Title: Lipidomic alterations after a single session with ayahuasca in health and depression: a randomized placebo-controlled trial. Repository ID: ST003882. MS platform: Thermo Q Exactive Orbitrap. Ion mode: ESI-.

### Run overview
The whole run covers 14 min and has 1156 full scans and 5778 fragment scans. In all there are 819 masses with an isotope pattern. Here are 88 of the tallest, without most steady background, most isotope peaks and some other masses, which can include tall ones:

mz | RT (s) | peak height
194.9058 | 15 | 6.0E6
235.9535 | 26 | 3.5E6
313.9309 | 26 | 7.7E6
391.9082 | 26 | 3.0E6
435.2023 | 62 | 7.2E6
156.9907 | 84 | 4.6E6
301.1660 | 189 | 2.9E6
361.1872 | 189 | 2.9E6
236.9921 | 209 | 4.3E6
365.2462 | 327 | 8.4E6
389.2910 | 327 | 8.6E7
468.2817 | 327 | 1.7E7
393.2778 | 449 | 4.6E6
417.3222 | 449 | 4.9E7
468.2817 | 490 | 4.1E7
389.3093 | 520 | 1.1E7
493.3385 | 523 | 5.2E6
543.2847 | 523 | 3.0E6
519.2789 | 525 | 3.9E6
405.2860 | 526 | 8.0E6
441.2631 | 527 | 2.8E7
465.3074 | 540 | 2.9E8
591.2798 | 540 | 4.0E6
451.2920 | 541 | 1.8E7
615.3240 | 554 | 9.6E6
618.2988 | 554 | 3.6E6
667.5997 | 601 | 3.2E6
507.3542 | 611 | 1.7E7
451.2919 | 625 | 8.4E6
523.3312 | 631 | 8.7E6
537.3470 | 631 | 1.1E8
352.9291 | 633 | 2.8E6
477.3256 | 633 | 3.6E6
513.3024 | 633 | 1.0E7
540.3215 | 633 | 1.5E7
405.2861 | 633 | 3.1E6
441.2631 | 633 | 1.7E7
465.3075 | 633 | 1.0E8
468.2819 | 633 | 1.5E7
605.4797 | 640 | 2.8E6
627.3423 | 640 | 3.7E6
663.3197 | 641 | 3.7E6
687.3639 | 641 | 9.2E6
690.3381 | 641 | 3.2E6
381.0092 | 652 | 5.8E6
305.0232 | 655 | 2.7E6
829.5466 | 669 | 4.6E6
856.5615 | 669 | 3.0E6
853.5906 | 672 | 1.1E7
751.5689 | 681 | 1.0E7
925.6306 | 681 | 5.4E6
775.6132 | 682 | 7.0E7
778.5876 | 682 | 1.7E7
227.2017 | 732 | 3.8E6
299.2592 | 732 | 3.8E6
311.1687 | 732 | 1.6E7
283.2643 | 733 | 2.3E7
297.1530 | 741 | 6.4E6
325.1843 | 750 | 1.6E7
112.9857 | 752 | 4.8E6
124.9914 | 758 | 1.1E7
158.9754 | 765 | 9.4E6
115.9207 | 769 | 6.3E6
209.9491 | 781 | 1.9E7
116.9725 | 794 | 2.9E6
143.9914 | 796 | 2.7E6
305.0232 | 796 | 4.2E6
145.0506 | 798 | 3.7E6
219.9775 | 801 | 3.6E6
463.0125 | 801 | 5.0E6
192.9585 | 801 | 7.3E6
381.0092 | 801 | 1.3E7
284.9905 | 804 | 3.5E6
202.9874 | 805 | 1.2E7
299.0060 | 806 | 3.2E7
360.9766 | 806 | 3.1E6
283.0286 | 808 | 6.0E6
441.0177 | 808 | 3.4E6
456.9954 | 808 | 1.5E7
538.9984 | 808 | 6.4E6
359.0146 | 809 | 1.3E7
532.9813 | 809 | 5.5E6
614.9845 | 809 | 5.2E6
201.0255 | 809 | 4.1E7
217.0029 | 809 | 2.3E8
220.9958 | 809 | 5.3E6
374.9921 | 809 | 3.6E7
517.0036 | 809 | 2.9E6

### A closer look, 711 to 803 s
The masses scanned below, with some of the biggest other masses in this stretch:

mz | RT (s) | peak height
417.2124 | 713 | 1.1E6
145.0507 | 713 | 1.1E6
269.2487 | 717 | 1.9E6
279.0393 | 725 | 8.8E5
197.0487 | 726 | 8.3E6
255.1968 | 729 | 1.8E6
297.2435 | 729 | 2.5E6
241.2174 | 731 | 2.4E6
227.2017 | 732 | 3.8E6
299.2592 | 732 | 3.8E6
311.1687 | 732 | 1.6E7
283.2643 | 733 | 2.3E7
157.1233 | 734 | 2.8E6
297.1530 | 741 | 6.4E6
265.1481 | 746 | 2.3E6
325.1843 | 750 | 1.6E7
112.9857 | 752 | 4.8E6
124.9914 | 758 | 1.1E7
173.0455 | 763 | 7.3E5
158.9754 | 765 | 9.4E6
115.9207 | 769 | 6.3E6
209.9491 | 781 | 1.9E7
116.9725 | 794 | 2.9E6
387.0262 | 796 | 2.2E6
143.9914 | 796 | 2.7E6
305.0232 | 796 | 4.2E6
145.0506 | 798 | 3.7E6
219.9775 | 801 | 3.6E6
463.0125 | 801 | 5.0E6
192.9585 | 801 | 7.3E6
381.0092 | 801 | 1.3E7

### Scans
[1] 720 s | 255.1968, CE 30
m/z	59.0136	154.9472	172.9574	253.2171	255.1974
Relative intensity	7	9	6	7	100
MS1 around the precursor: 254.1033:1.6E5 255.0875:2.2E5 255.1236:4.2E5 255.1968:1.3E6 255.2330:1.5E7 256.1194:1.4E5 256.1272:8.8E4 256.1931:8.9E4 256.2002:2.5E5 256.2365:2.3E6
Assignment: Ion formula C15H27O3-; adduct and structure open. This scan alone may not settle the call. The spectrum may be mixed.

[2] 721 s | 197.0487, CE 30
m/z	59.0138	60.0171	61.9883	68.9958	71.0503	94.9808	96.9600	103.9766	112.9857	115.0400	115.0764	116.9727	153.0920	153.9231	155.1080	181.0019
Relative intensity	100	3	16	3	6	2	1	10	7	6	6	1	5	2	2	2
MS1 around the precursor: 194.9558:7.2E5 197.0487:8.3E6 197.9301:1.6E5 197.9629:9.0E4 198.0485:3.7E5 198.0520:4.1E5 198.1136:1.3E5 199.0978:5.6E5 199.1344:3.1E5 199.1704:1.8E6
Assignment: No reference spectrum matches. Candidate ion formulas, none certain: C6H13O5S- 0.84. If C6H13O5S-: assigned product ions: 115.0764 C6H11O2-, 115.0400 C5H7O3-, 71.0503 C4H7O-, 59.0138 C2H3O2-.

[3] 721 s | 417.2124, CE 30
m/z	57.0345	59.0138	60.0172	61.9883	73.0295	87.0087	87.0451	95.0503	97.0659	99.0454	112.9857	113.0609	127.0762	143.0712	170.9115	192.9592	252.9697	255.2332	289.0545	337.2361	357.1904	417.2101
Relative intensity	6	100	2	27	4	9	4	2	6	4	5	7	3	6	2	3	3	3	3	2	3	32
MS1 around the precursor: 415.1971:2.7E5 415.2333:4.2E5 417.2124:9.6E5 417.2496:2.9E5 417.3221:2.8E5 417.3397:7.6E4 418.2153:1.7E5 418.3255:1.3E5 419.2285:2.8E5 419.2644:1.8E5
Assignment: Tentative composition C20H33O9-. The call may need more than this one scan. Confidence 0.65.
Assigned peaks:
  m/z 417.2101 precursor
  m/z 143.0712 C7H11O3-
  m/z 113.0609 C6H9O2-
  m/z 99.0454 C5H7O2-
  m/z 97.0659 C6H9O-
  m/z 87.0451 C4H7O2-
  m/z 87.0087 C3H3O3-
  m/z 59.0138 C2H3O2-
  m/z 57.0345 C3H5O-

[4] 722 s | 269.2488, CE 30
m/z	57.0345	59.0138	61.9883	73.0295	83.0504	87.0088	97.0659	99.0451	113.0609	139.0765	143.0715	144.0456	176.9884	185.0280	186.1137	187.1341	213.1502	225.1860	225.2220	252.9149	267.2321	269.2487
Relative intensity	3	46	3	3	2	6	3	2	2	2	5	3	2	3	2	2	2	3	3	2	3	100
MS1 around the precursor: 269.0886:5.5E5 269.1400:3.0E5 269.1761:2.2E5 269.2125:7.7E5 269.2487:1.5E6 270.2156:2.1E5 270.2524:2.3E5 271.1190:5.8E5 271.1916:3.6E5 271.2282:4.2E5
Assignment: Ion C17H33O2-, likely [M-H]- of C17H34O2; structure open. Confidence 0.87. The spectrum may be mixed.
Chance of each structure for C17H34O2 [M-H]-:
  Isopropyl myristate, CCCCCCCCCCCCCC(=O)OC(C)C (0.08)
  Pentadecyl acetate, CCCCCCCCCCCCCCCOC(C)=O (0.03)
  none of these (0.89)
Assigned peaks:
  m/z 269.2487 precursor
  m/z 225.2220 C15H29O- (loss of C2H4O)
  m/z 225.1860 C14H25O2- (loss of C3H8)
  m/z 113.0609 C6H9O2-
  m/z 99.0451 C5H7O2-
  m/z 97.0659 C6H9O-
  m/z 83.0504 C5H7O-
  m/z 73.0295 C3H5O2-
  m/z 59.0138 C2H3O2-
  m/z 57.0345 C3H5O-

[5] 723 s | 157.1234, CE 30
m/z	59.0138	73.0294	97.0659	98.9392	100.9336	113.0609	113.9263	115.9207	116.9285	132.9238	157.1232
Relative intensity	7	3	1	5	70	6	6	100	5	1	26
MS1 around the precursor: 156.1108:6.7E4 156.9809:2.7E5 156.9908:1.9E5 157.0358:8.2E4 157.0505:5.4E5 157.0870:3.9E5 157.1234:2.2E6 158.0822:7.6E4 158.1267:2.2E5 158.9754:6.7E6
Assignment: Tentative composition C9H17O2-. Much of the strong signal is not assigned to this ion.

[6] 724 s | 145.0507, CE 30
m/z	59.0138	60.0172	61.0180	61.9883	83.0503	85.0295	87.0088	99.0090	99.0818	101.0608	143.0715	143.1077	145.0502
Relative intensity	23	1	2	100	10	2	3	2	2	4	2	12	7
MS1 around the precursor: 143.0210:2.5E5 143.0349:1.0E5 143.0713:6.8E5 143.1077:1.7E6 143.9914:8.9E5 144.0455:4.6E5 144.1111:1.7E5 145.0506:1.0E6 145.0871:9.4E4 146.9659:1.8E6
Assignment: Ion formula C6H9O4-; adduct and structure open. Much of the strong signal is not assigned to this ion.

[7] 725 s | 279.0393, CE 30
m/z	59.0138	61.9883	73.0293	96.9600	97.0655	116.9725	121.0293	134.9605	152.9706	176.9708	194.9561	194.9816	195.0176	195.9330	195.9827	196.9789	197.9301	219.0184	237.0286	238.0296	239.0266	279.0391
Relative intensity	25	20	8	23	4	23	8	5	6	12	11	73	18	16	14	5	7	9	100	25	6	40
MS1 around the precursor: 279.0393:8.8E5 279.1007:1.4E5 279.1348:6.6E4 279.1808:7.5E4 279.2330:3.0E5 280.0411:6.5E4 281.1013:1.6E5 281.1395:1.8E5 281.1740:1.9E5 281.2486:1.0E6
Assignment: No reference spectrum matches. Candidate ion formulas, none certain: C8H12N2O7P- 0.24. Mass differences fit C2H2O to 237.0286. Low-mass fragments fit 73.0293 C3H5O2-, 59.0138 C2H3O2-.

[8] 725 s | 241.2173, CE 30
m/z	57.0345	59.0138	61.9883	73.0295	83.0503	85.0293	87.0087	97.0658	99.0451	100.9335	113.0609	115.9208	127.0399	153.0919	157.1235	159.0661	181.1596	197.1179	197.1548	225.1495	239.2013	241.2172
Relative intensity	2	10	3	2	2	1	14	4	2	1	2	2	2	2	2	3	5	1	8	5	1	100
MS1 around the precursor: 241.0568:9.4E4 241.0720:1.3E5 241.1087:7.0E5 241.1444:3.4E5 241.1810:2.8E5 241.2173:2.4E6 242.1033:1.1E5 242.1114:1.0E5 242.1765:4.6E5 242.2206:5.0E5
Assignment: Ion formula C15H29O2-; adduct and structure open. Confidence 0.96.
Assigned peaks:
  m/z 241.2172 precursor
  m/z 197.1548 C12H21O2- (loss of C3H8)
  m/z 181.1596 C12H21O- (loss of C3H8O)
  m/z 157.1235 C9H17O2- (loss of C6H12)
  m/z 113.0609 C6H9O2-
  m/z 99.0451 C5H7O2-
  m/z 97.0658 C6H9O-
  m/z 85.0293 C4H5O2-
  m/z 83.0503 C5H7O-
  m/z 73.0295 C3H5O2-
  m/z 59.0138 C2H3O2-
  m/z 57.0345 C3H5O-

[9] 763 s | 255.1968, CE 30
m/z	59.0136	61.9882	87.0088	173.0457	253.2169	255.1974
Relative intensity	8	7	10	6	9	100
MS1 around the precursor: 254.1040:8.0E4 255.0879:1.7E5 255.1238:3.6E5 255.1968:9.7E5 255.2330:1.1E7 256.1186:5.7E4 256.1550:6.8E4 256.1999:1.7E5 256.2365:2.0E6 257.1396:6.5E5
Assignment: Tentative composition C15H27O3-. The spectrum may be mixed.

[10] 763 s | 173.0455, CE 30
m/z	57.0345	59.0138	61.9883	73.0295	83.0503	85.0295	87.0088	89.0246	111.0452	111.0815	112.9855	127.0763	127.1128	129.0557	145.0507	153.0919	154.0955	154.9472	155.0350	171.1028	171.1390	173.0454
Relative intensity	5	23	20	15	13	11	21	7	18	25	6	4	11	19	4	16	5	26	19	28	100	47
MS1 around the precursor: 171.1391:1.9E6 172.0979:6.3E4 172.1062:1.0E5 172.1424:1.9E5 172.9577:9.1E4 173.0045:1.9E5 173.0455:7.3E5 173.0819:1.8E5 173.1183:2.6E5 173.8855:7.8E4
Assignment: Tentative composition C7H9O5-.

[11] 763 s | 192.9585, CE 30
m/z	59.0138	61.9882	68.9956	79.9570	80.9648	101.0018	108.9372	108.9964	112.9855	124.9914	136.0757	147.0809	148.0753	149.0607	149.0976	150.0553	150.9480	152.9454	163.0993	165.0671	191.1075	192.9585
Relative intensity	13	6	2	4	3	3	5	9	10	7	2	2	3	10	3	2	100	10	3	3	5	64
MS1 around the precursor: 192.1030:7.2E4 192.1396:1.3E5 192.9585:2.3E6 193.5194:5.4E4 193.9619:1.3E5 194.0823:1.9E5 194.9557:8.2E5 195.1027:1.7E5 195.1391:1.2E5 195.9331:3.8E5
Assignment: Reads as calcium adduct ion (CaC4H6O4Cl-). Confidence 0.50.

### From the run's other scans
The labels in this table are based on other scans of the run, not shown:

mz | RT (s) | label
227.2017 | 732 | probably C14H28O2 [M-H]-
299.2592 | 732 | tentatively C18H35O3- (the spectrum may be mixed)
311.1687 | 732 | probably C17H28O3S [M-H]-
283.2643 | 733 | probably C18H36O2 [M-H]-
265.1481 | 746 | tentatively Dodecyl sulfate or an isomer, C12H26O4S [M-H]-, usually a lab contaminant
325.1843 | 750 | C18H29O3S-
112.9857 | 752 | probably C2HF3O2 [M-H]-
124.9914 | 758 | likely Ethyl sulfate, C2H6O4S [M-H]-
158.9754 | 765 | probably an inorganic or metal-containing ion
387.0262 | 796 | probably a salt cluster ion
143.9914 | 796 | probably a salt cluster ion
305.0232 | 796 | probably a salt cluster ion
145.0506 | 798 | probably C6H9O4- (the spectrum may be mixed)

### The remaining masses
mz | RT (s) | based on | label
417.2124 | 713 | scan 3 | tentatively C20H33O9-
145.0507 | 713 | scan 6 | probably C6H9O4- (the spectrum may be mixed)
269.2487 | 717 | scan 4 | probably C17H34O2 [M-H]- (the spectrum may be mixed)
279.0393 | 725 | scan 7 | unknown
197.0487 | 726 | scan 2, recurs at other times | unknown (perhaps background, or a peak's tail)
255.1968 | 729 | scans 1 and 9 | probably C15H27O3- (the spectrum may be mixed)
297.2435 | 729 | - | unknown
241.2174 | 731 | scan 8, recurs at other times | C15H29O2- (perhaps background, or a peak's tail)
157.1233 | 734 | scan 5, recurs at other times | tentatively C9H17O2- (the spectrum may be mixed) (perhaps background, or a peak's tail)
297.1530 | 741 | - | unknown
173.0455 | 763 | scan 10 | tentatively C7H9O5-
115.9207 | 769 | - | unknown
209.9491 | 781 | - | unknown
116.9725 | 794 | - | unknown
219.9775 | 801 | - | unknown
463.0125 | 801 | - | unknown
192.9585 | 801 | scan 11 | probably a calcium adduct ion
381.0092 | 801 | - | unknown